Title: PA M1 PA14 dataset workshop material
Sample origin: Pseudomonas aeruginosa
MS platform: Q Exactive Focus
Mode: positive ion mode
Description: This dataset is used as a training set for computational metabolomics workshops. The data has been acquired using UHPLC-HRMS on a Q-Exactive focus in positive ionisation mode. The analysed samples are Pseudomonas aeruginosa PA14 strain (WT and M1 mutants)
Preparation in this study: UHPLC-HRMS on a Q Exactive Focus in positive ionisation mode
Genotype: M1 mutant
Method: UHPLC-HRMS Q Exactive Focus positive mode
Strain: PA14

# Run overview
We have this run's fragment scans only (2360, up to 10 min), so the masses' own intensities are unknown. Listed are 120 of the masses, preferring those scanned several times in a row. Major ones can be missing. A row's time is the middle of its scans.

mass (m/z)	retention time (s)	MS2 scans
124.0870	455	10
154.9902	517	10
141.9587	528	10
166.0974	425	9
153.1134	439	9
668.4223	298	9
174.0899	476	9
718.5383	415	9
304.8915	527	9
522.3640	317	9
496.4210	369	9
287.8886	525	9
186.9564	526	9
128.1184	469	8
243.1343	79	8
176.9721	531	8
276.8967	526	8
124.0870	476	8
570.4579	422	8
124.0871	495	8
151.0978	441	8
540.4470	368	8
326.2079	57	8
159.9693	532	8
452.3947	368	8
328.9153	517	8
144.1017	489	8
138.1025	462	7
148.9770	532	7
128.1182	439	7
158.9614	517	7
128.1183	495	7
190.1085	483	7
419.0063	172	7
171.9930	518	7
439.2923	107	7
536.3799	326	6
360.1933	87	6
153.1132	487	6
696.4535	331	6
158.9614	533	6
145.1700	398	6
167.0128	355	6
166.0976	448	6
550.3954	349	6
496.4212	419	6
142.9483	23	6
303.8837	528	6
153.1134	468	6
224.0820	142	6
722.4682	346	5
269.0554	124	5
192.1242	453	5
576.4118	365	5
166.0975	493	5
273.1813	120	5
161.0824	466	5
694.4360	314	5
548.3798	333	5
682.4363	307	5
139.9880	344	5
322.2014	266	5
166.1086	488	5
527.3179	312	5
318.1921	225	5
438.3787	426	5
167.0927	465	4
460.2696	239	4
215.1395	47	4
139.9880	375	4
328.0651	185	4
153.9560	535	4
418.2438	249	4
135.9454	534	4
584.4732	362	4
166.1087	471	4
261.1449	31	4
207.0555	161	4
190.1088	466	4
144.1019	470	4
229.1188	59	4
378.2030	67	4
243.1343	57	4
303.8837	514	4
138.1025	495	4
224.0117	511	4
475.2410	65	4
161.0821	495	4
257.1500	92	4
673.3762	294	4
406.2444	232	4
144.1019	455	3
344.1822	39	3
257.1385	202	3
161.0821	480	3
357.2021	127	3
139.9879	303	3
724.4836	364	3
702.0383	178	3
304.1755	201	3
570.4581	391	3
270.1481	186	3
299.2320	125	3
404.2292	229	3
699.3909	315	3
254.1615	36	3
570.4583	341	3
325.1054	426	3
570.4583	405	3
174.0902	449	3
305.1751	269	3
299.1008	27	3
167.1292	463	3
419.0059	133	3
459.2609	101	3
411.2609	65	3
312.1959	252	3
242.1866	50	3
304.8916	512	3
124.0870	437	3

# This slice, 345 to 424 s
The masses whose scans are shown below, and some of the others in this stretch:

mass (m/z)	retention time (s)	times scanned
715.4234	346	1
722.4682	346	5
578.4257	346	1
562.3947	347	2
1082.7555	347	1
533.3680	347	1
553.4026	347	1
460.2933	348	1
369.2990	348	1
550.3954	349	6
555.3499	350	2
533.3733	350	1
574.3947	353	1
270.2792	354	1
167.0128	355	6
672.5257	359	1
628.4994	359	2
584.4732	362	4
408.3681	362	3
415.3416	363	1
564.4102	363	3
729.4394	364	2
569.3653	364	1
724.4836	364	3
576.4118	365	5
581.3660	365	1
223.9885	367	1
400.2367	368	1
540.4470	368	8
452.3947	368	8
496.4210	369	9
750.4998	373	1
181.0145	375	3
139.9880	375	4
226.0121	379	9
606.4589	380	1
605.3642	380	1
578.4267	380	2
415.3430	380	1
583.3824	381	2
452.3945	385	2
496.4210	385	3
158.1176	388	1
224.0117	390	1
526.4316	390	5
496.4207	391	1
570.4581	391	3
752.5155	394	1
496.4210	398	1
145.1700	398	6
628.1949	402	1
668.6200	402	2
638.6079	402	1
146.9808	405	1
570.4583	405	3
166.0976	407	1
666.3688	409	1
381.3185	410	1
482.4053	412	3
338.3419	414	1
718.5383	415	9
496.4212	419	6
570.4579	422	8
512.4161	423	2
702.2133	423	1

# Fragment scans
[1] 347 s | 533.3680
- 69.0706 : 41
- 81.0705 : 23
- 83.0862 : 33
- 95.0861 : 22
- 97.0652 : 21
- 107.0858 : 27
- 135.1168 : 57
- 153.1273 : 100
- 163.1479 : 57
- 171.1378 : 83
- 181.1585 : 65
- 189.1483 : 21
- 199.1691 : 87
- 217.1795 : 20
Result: [M+H]+ of C28H52O9; a weak lead is CCCCCCCCCC(CC(=O)OC(CCCCCCC)CC(=O)O)OC1OC(C)C(O)C(O)C1O or something close to it. Likely class: Fatty Acyls.
Peaks:
  69.0706 C5H9+
  81.0705 C6H9+
  83.0862 C6H11+
  95.0861 C7H11+
  97.0652 C6H9O+
  107.0858 C8H11+
  135.1168 C10H15+
  153.1273 C10H17O+
  163.1479 C12H19+
  171.1378 C10H19O2+
  181.1585 C12H21O+
  189.1483 C10H21O3+
  199.1691 C12H23O2+
  217.1795 C12H25O3+
Ranked candidates for C28H52O9 [M+H]+:
  CCCCCCCCCC(CC(=O)OC(CCCCCCC)CC(=O)O)OC1OC(C)C(O)C(O)C1O, p=0.10
  CCCCCCCCCC(CC(=O)O)OC(=O)CC(CCCCCCC)OC1OC(C)C(O)C(O)C1O, p=0.04
  something else, p=0.86

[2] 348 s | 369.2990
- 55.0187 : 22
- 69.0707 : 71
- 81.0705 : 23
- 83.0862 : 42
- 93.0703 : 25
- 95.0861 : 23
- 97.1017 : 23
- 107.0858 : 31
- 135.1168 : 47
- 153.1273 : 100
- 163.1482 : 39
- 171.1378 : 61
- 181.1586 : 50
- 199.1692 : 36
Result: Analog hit: MG 16:1 | [M+H-H2O]+ | delta +58.0419 | +C3H6O. 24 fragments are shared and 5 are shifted. That gives C22H41O4+. The link is tentative.
Peaks:
  69.0707 C5H9+
  81.0705 C6H9+
  83.0862 C6H11+
  93.0703 C7H9+
  95.0861 C7H11+
  97.1017 C7H13+
  107.0858 C8H11+
  135.1168 C10H15+
  153.1273 C10H17O+
  163.1482 C12H19+
  171.1378 C10H19O2+
  181.1586 C12H21O+
  199.1692 C12H23O2+

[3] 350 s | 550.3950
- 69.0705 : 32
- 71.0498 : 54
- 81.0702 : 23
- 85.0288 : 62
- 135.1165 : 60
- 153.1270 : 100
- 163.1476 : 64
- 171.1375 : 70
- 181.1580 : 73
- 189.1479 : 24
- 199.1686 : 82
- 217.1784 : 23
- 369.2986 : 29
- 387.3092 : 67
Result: Elutes with scan 1, and together they fit one molecule, C28H52O9, as [M+H]+ there and [M+NH4]+ here. So this ion is probably C28H56NO9+.
Peaks:
  69.0705 C5H9+
  71.0498 C4H7O+
  81.0702 C6H9+
  85.0288 C4H5O2+
  135.1165 C10H15+
  153.1270 C10H17O+
  171.1375 C10H19O2+

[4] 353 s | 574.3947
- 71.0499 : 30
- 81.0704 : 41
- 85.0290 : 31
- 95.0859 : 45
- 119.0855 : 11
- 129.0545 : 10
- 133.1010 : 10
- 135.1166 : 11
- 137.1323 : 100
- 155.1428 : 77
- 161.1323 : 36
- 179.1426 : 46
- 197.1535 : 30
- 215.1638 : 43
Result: Small ions: 161.1323 C12H17+, 137.1323 C10H17+, 133.1010 C10H13+, 119.0855 C9H11+, 95.0859 C7H11+, 85.0290 C4H5O2+, 81.0704 C6H9+, 71.0499 C4H7O+. No confident formula. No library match.

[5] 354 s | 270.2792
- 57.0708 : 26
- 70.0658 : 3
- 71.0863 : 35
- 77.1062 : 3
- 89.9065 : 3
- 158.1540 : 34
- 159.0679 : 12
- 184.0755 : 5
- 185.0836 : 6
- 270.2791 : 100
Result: C17H36NO+; most likely C17H35NO as [M+H]+. No structure assigned.
Peaks:
  57.0708 C4H9+
  70.0658 C4H8N+
  71.0863 C5H11+
  158.1540 C9H20NO+
  270.2791 precursor
Ranked candidates for C17H35NO [M+H]+:
  N,N-bis(2-ethylhexyl)formamide, CCCCC(CC)CN(C=O)CC(CC)CCCC, p=0.28
  N,N-dioctylformamide, CCCCCCCCN(C=O)CCCCCCCC, p=0.06
  N-octylnonanamide, CCCCCCCCNC(=O)CCCCCCCC, p=0.04
  something else, p=0.62

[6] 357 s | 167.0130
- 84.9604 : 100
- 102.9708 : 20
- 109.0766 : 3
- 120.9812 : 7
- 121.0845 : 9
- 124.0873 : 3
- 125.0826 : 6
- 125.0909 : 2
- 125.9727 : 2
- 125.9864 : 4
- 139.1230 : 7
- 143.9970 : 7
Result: Likely inorganic or metal-containing ion.

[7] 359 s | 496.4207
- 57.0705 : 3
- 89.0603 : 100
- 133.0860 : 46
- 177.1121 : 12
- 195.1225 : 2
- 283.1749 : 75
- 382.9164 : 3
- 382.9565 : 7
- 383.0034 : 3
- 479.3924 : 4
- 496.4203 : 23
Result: C26H58NO7+; most likely C26H54O7 as [M+NH4]+. No structure assigned. Likely class: Organooxygen compounds.
Peaks:
  283.1749 C12H27O7+
  496.4203 precursor

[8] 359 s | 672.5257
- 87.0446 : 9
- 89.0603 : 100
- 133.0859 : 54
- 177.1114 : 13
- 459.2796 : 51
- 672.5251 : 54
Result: C34H74NO11+; most likely C34H70O11 as [M+NH4]+. No structure assigned. Likely class: Organooxygen compounds.
Peaks:
  87.0446 C4H7O2+
  89.0603 C4H9O2+
  133.0859 C6H13O3+
  459.2796 C20H43O11+
  672.5251 precursor
Ranked candidates for C34H70O11 [M+NH4]+:
  CCCCCCCCCCCCCCOCCOCCOCCOCCOCCOCCOCCOCCOCCOCCO, p=0.28
  CCCCCCCCCCCCC(C)OCCOCCOCCOCCOCCOCCOCCOCCOCCOCCO (in silico), p=0.05
  something else, p=0.67

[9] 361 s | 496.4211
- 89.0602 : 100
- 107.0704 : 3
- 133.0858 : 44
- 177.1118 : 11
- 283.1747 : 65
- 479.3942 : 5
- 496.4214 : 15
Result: C26H58NO7+; most likely C26H54O7 as [M+NH4]+. No structure assigned.
Peaks:
  479.3942 C26H55O7+
  496.4214 precursor

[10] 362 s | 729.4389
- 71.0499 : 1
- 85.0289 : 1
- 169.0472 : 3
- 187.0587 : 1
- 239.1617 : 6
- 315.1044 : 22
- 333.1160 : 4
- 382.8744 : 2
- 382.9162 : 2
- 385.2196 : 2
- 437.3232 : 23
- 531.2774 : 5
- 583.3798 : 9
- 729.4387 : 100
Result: C36H66NaO13+; most likely C36H66O13 as [M+Na]+. No structure assigned.

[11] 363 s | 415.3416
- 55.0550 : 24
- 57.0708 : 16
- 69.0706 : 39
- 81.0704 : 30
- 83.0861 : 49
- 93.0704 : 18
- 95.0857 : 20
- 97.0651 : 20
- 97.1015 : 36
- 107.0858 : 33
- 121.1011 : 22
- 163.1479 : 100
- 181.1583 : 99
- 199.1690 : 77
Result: Ion formula C24H47O5+; adduct and structure open. Likely class: Fatty Acyls. May be an in-source fragment.
Peaks:
  55.0550 C4H7+
  57.0708 C4H9+
  69.0706 C5H9+
  81.0704 C6H9+
  83.0861 C6H11+
  93.0704 C7H9+
  95.0857 C7H11+
  97.0651 C6H9O+
  97.1015 C7H13+
  107.0858 C8H11+
  121.1011 C9H13+
  163.1479 C12H19+
  181.1583 C12H21O+
  199.1690 C12H23O2+

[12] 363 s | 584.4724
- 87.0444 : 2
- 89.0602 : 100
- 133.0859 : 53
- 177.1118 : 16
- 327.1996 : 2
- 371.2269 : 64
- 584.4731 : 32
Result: [M+NH4]+ of C30H62O9; a weak lead is CCCCCCCCCCCCCCOCCOCCOCCOCCOCCOCCOCCOCCO or something close to it. Likely class: Organooxygen compounds.
Peaks:
  89.0602 C4H9O2+
  133.0859 C6H13O3+
  177.1118 C8H17O4+
  584.4731 precursor

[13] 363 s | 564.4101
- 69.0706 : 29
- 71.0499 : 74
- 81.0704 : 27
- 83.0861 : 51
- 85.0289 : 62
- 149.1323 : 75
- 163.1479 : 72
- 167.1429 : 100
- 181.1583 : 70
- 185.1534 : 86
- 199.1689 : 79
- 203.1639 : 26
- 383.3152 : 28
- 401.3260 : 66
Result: C29H58NO9+; most likely C29H54O9 as [M+NH4]+. No structure assigned.
Peaks:
  69.0706 C5H9+
  71.0499 C4H7O+
  81.0704 C6H9+
  83.0861 C6H11+
  85.0289 C4H5O2+
  149.1323 C11H17+
  163.1479 C12H19+
  167.1429 C11H19O+
  181.1583 C12H21O+
  185.1534 C11H21O2+
  199.1689 C12H23O2+
  203.1639 C11H23O3+
  383.3152 C23H43O4+
  401.3260 C23H45O5+
Ranked candidates for C29H54O9 [M+NH4]+:
  CCCCCCCCCC(CC(=O)OC(CCCCCCCC)CC(=O)O)OC1OC(C)C(O)C(O)C1O (in silico), p=0.07
  CCCCCCCCCC(CC(=O)O)OC(=O)CC(CCCCCCCC)OC1OC(C)C(O)C(O)C1O (in silico), p=0.06
  something else, p=0.87

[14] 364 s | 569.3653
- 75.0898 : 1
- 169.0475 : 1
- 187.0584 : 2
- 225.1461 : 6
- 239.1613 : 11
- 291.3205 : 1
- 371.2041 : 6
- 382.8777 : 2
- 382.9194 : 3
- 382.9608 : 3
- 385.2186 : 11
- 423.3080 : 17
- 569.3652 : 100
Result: Appears at about the same time as scan 13, and the two masses fit one molecule, C29H54O9, as [M+NH4]+ there and [M+Na]+ here. That would make the ion C29H54NaO9+.
Peaks:
  169.0475 C6H10NaO4+
  187.0584 C6H12NaO5+
  225.1461 C11H22NaO3+
  371.2041 C17H32NaO7+
  423.3080 C23H44NaO5+
  569.3652 precursor

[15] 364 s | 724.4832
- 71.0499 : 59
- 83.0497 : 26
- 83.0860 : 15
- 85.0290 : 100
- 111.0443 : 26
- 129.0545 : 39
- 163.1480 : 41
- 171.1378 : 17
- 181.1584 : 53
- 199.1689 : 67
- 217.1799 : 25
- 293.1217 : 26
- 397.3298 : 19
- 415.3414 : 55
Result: Appears at about the same time as scan 10, and the two masses fit one molecule, C36H66O13, as [M+Na]+ there and [M+NH4]+ here. The ion is then C36H70NO13+.
Peaks:
  71.0499 C4H7O+
  83.0497 C5H7O+
  83.0860 C6H11+
  85.0290 C4H5O2+
  111.0443 C6H7O2+
  129.0545 C6H9O3+
  163.1480 C12H19+
  171.1378 C10H19O2+
  181.1584 C12H21O+
  217.1799 C12H25O3+
  293.1217 C22H15N+•
  415.3414 C24H47O5+

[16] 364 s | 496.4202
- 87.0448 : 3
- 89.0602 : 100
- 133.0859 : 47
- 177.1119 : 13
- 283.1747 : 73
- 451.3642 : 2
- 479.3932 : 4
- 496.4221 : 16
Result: C26H58NO7+; most likely C26H54O7 as [M+NH4]+. No structure assigned. Likely class: Organooxygen compounds.

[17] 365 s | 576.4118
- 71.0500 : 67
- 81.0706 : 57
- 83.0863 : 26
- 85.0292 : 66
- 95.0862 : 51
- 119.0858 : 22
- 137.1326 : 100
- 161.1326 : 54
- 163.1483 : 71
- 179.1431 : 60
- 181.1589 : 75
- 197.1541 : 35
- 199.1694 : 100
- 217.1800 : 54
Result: C30H58NO9+; most likely C30H54O9 as [M+NH4]+. No structure assigned. Likely class: Fatty Acyls.
Peaks:
  71.0500 C4H7O+
  81.0706 C6H9+
  83.0863 C6H11+
  85.0292 C4H5O2+
  95.0862 C7H11+
  119.0858 C9H11+
  137.1326 C10H17+
  161.1326 C12H17+
  163.1483 C12H19+
  179.1431 C12H19O+
  181.1589 C12H21O+
  197.1541 C12H21O2+
  199.1694 C12H23O2+
  217.1800 C12H25O3+

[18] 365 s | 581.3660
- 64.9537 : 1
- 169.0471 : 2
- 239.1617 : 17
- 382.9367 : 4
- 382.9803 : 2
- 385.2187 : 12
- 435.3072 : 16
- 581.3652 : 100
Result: Elutes with scan 17, and the two masses fit one molecule, C30H54O9, as [M+NH4]+ there and [M+Na]+ here. That would make the ion C30H54NaO9+.

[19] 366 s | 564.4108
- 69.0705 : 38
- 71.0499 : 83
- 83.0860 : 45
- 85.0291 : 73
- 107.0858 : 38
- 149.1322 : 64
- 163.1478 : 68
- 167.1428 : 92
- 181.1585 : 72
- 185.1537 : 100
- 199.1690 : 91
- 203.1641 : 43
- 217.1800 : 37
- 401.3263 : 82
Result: C29H58NO9+; most likely C29H54O9 as [M+NH4]+. No structure assigned. Likely class: Fatty Acyls.
Peaks:
  69.0705 C5H9+
  71.0499 C4H7O+
  83.0860 C6H11+
  85.0291 C4H5O2+
  107.0858 C8H11+
  149.1322 C11H17+
  163.1478 C12H19+
  167.1428 C11H19O+
  181.1585 C12H21O+
  185.1537 C11H21O2+
  199.1690 C12H23O2+
  203.1641 C11H23O3+
  217.1800 C12H25O3+
  401.3263 C23H45O5+
Ranked candidates for C29H54O9 [M+NH4]+:
  CCCCCCCCCC(CC(=O)OC(CCCCCCCC)CC(=O)O)OC1OC(C)C(O)C(O)C1O (in silico), p=0.07
  CCCCCCCCCC(CC(=O)O)OC(=O)CC(CCCCCCCC)OC1OC(C)C(O)C(O)C1O (in silico), p=0.06
  something else, p=0.87

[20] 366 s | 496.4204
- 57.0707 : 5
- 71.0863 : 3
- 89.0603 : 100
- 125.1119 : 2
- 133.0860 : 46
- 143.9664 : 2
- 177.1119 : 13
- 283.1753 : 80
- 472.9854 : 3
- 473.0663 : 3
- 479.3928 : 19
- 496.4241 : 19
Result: C26H58NO7+; most likely C26H54O7 as [M+NH4]+. No structure assigned. Likely class: Organooxygen compounds.
Peaks:
  57.0707 C4H9+
  283.1753 C12H27O7+
  496.4241 precursor

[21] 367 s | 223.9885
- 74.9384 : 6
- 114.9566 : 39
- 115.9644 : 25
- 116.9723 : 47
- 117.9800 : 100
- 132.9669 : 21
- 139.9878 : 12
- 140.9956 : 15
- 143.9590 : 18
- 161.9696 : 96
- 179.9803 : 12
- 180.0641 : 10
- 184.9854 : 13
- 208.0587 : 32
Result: Likely inorganic or metal-containing ion.

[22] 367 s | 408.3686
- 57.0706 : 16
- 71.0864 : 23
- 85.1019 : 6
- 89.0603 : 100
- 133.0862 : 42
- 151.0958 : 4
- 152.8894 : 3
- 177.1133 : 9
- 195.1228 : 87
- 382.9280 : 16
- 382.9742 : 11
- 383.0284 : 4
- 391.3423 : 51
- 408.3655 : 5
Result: [M+NH4]+ of C22H46O5; a weak lead is 2-[2-[2-(2-tetradecoxyethoxy)ethoxy]ethoxy]ethanol, CCCCCCCCCCCCCCOCCOCCOCCOCCO or something close to it.
Peaks:
  57.0706 C4H9+
  71.0864 C5H11+
  85.1019 C6H13+
  195.1228 C8H19O5+
  391.3423 C22H47O5+
  408.3655 precursor

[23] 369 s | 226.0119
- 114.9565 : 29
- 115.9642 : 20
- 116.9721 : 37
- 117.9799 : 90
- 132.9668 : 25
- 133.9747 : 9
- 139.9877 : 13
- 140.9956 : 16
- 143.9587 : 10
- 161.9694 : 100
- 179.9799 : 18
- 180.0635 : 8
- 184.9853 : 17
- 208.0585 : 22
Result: Likely inorganic or metal-containing ion.

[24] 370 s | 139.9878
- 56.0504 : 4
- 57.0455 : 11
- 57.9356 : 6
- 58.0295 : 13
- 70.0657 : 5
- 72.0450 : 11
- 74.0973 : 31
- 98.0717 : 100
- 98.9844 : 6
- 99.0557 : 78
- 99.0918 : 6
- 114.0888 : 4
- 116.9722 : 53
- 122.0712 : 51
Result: No confident formula. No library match.

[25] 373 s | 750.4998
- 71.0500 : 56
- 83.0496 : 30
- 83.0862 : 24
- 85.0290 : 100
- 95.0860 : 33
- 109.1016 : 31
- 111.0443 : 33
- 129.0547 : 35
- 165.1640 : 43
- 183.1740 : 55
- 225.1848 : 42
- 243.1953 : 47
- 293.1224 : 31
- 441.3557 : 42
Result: Small ions: 165.1640 C12H21+, 111.0443 C6H7O2+, 109.1016 C8H13+, 95.0860 C7H11+, 85.0290 C4H5O2+, 83.0862 C6H11+, 83.0496 C5H7O+, 71.0500 C4H7O+. No confident formula. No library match.

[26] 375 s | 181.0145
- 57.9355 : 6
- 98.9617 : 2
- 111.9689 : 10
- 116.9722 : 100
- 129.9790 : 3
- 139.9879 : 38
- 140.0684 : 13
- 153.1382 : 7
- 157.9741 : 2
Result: Likely inorganic or metal-containing ion.

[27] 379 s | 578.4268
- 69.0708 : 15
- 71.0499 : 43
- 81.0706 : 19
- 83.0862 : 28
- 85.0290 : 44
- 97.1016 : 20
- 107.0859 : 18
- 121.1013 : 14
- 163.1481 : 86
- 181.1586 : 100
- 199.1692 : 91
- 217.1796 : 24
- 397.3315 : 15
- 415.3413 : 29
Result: C30H60NO9+; most likely C30H56O9 as [M+NH4]+. No structure assigned.
Peaks:
  69.0708 C5H9+
  71.0499 C4H7O+
  81.0706 C6H9+
  83.0862 C6H11+
  85.0290 C4H5O2+
  97.1016 C7H13+
  107.0859 C8H11+
  121.1013 C9H13+
  163.1481 C12H19+
  181.1586 C12H21O+
  199.1692 C12H23O2+
  217.1796 C12H25O3+
  397.3315 C24H45O4+
Ranked candidates for C30H56O9 [M+NH4]+:
  CCCCCCCCCC(CC(=O)O)OC(=O)CC(CCCCCCCCC)OC1OC(C)C(O)C(O)C1O, p=0.27
  something else, p=0.73

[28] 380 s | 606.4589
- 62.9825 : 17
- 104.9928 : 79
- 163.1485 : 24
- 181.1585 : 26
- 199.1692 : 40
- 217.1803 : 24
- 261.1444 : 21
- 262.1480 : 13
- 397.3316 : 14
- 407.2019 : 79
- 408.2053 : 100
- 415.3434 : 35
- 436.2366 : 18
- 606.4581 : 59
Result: Small ions: 163.1485 C12H19+. No confident formula. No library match.

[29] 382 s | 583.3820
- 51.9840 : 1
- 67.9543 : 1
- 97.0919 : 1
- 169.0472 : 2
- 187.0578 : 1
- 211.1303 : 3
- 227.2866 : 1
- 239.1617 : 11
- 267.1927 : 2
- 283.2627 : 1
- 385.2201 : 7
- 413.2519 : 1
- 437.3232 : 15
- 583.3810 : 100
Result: Appears at about the same time as scan 27, and together they fit one molecule, C30H56O9, as [M+NH4]+ there and [M+Na]+ here. So this ion is probably C30H56NaO9+.
Peaks:
  169.0472 C6H10NaO4+
  187.0578 C6H12NaO5+
  211.1303 C10H20NaO3+
  239.1617 C12H24NaO3+
  385.2201 C18H34NaO7+
  413.2519 C20H38NaO7+
  583.3810 precursor
Ranked candidates for C30H56O9 [M+Na]+:
  CCCCCCCCCCCC(CC(=O)OC(CCCCCCC)CC(=O)O)OC1OC(C)C(O)C(O)C1O, p=0.14
  CCCCCCCCCC(CC(=O)O)OC(=O)CC(CCCCCCCCC)OC1OC(C)C(O)C(O)C1O, p=0.13
  CCCCCCCCCCCC(CC(=O)O)OC(=O)CC(CCCCCCC)OC1OC(C)C(O)C(O)C1O (in silico), p=0.03
  something else, p=0.70

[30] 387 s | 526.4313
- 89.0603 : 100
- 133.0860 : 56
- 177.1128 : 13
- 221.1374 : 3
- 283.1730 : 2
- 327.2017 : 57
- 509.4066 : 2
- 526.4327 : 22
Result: C27H60NO8+; most likely C27H56O8 as [M+NH4]+. No structure assigned. Likely class: Organooxygen compounds.
Peaks:
  327.2017 C14H31O8+
  526.4327 precursor
Ranked candidates for C27H56O8 [M+NH4]+:
  CCCCCCCCCCCCCOCCOCCOCCOCCOCCOCCOCCO, p=0.19
  CCCCCCCCCCCC(C)OCCOCCOCCOCCOCCOCCOCCO (in silico), p=0.10
  something else, p=0.71

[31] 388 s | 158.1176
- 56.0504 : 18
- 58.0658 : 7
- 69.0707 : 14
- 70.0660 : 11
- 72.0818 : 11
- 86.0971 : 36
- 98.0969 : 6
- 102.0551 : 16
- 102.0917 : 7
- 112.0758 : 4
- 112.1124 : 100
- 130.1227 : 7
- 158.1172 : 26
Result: C8H16NO2+; most likely C8H15NO2 as [M+H]+. No structure assigned.
Peaks:
  56.0504 C3H6N+
  58.0658 C3H8N+
  69.0707 C5H9+
  70.0660 C4H8N+
  72.0818 C4H10N+
  86.0971 C5H12N+
  98.0969 C6H12N+
  102.0551 C4H8NO2+
  102.0917 C5H12NO+
  112.1124 C7H14N+
  130.1227 C7H16NO+
  158.1172 precursor
Ranked candidates for C8H15NO2 [M+H]+:
  2-(ethenylamino)-4-methylpentanoic acid, C=CNC(CC(C)C)C(=O)O, p=0.13
  2-methyl-4-(2-methylpropyl)-1,3-oxazolidin-5-one, CC(C)CC1NC(C)OC1=O, p=0.04
  something else, p=0.83

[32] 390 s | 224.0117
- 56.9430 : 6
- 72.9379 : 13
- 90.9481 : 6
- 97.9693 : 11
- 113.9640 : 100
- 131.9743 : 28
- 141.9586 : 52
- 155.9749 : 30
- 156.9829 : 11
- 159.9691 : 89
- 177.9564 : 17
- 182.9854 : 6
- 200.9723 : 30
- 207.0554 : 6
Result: Likely inorganic or metal-containing ion.

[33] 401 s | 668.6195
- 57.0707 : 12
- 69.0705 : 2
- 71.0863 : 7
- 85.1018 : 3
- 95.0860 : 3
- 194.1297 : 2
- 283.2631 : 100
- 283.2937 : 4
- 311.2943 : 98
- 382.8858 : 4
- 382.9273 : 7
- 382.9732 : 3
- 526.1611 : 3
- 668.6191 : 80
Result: Tentative composition C41H82NO5+.
Peaks:
  57.0707 C4H9+
  71.0863 C5H11+
  283.2631 C18H35O2+
  311.2943 C20H39O2+
  668.6191 precursor

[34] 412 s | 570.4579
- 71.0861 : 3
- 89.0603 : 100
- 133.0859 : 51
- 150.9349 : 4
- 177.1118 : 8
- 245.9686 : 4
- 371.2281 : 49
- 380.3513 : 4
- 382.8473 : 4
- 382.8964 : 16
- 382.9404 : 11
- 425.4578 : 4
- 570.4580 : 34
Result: C29H64NO9+; most likely C29H60O9 as [M+NH4]+. No structure assigned. Likely class: Organooxygen compounds.
Peaks:
  89.0603 C4H9O2+
  133.0859 C6H13O3+
  177.1118 C8H17O4+
  371.2281 C16H35O9+
  570.4580 precursor
Ranked candidates for C29H60O9 [M+NH4]+:
  CCCCCCCCCCCC(C)OCCOCCOCCOCCOCCOCCOCCOCCO, p=0.26
  CCCCCCCCCCCCCOCCOCCOCCOCCOCCOCCOCCOCCO, p=0.14
  CCCCCCCCCCC(CC)OCCOCCOCCOCCOCCOCCOCCOCCO (in silico), p=0.04
  CCCCCCC(CCCCCC)OCCOCCOCCOCCOCCOCCOCCOCCO (in silico), p=0.03
  something else, p=0.53

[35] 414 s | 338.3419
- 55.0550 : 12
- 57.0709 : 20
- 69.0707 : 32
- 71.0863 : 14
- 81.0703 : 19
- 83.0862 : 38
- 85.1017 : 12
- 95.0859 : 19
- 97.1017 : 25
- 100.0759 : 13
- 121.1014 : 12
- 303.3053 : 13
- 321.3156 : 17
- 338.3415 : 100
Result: C22H43NO, seen as [M+H]+: FA 22:1 amide. Double-bond position and branching are not determined. Compound class: fatty acid amide.
Peaks:
  55.0550 C4H7+
  57.0709 C4H9+
  69.0707 C5H9+
  71.0863 C5H11+
  81.0703 C6H9+
  83.0862 C6H11+
  85.1017 C6H13+
  95.0859 C7H11+
  97.1017 C7H13+
  100.0759 C5H10NO+
  121.1014 C9H13+
  303.3053 C22H39+
  321.3156 C22H41O+
  338.3415 precursor

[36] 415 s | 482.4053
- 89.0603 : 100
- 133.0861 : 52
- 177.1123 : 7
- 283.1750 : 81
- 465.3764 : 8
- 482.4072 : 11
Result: C25H56NO7+; most likely C25H52O7 as [M+NH4]+. No structure assigned. Likely class: Organooxygen compounds.
Peaks:
  283.1750 C12H27O7+
  482.4072 precursor
Ranked candidates for C25H52O7 [M+NH4]+:
  CCCCCCCCCCCCCOCCOCCOCCOCCOCCOCCO, p=0.28
  CCCCCCCCCCCC(C)OCCOCCOCCOCCOCCOCCO (in silico), p=0.06
  something else, p=0.66

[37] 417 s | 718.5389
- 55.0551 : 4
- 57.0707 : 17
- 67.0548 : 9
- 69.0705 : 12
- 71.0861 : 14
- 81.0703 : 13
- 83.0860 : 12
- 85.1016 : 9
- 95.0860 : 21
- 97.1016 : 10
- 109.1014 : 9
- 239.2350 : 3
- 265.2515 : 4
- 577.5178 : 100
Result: PE 34:1, C39H76NO8P, [M+H]+; phosphatidylethanolamine by its class-specific fragments. Sum composition; the individual chains are not resolved.
Peaks:
  55.0551 C4H7+
  57.0707 C4H9+
  67.0548 C5H7+
  69.0705 C5H9+
  71.0861 C5H11+
  81.0703 C6H9+
  83.0860 C6H11+
  85.1016 C6H13+
  95.0860 C7H11+
  97.1016 C7H13+
  109.1014 C8H13+

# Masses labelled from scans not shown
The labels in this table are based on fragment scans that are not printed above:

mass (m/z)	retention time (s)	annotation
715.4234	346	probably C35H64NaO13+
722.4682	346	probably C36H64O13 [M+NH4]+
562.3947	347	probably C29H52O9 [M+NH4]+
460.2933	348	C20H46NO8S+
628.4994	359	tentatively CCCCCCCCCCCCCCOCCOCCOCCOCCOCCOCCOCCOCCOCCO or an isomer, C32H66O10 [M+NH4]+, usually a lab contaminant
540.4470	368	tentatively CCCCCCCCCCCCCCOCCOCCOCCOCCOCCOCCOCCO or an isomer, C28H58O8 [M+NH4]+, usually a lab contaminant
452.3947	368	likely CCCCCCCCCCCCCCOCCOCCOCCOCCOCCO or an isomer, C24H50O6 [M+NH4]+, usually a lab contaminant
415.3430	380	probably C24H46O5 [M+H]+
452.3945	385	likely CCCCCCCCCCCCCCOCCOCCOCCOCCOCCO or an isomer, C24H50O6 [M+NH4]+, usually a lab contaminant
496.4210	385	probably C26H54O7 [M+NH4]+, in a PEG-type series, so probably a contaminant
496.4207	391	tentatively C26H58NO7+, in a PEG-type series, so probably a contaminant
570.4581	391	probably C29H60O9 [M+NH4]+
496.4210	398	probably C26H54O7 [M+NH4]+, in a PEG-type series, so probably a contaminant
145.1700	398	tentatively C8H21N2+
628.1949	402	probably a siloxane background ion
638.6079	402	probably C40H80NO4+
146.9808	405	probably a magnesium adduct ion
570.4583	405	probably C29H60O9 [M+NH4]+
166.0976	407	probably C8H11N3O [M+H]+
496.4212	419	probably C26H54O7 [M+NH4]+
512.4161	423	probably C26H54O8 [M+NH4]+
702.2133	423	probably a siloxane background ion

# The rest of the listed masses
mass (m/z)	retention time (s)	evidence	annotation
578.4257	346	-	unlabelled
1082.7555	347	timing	probably [2M+NH4]+ of the molecule that gives 533.3680 (C28H52O9)
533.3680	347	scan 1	tentatively CCCCCCCCCC(CC(=O)OC(CCCCCCC)CC(=O)O)OC1OC(C)C(O)C(O)C1O or an isomer, C28H52O9 [M+H]+
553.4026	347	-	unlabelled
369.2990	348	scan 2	C22H41O4+
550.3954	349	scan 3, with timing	probably [M+NH4]+ of the molecule that gives 533.3680 (C28H52O9)
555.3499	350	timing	probably [M+Na]+ of the molecule that gives 533.3680 (C28H52O9)
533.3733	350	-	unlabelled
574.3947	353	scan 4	unlabelled
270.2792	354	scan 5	probably C17H35NO [M+H]+
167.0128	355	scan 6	probably an inorganic or metal-containing ion
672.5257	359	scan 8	probably C34H70O11 [M+NH4]+, in a PEG-type series, so probably a contaminant
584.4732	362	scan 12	tentatively CCCCCCCCCCCCCCOCCOCCOCCOCCOCCOCCOCCOCCO or an isomer, C30H62O9 [M+NH4]+, usually a lab contaminant
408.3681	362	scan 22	tentatively 2-[2-[2-(2-tetradecoxyethoxy)ethoxy]ethoxy]ethanol or an isomer, C22H46O5 [M+NH4]+, usually a lab contaminant
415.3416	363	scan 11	C24H47O5+
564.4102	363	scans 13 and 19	probably C29H54O9 [M+NH4]+
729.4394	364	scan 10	probably C36H66O13 [M+Na]+
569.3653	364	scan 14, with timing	probably [M+Na]+ of the molecule that gives 564.4102 (C29H54O9)
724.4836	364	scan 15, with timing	probably [M+NH4]+ of the molecule that gives 729.4394 (C36H66O13)
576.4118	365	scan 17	probably C30H54O9 [M+NH4]+
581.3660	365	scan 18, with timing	probably [M+Na]+ of the molecule that gives 576.4118 (C30H54O9)
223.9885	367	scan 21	probably an inorganic or metal-containing ion
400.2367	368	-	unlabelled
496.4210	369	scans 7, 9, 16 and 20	probably C26H54O7 [M+NH4]+, in a PEG-type series, so probably a contaminant
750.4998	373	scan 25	unlabelled
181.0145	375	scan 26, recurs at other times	probably an inorganic or metal-containing ion (perhaps background, or a peak's tail)
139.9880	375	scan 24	unlabelled
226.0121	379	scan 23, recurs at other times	probably an inorganic or metal-containing ion (perhaps background, or a peak's tail)
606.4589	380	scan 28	unlabelled
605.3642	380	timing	probably [M+2Na-H]+ of the molecule that gives 578.4267 (C30H56O9)
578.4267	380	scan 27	probably C30H56O9 [M+NH4]+
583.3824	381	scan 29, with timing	probably [M+Na]+ of the molecule that gives 578.4267 (C30H56O9)
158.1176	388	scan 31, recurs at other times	probably C8H15NO2 [M+H]+ (perhaps background, or a peak's tail)
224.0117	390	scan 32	probably an inorganic or metal-containing ion
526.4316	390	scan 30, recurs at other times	probably C27H56O8 [M+NH4]+ (perhaps background, or a peak's tail)
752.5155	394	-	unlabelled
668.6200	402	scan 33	tentatively C41H82NO5+
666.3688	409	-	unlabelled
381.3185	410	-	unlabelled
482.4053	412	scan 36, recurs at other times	probably C25H52O7 [M+NH4]+ (perhaps background, or a peak's tail)
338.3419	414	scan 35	putatively FA 22:1 amide, C22H43NO [M+H]+, usually a lab contaminant
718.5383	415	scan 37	PE 34:1, C39H76NO8P [M+H]+
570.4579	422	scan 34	probably C29H60O9 [M+NH4]+

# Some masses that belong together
- At 347 s, 4 masses probably come from one molecule, tentatively CCCCCCCCCC(CC(=O)OC(CCCCCCC)CC(=O)O)OC1OC(C)C(O)C(O)C1O or an isomer (C28H52O9): 533.3680 [M+H]+, 555.3499 [M+Na]+, 550.3954 [M+NH4]+ and 1082.7555 [2M+NH4]+.
- At 363 s, 2 masses probably come from one molecule, C29H54O9: 564.4102 [M+NH4]+ and 569.3653 [M+Na]+.
- At 364 s, 2 masses probably come from one molecule, C36H66O13: 729.4394 [M+Na]+ and 724.4836 [M+NH4]+.
- At 365 s, 2 masses probably come from one molecule, C30H54O9: 576.4118 [M+NH4]+ and 581.3660 [M+Na]+.
- At 380 s, 3 masses probably come from one molecule, C30H56O9: 578.4267 [M+NH4]+, 583.3824 [M+Na]+ and 605.3642 [M+2Na-H]+.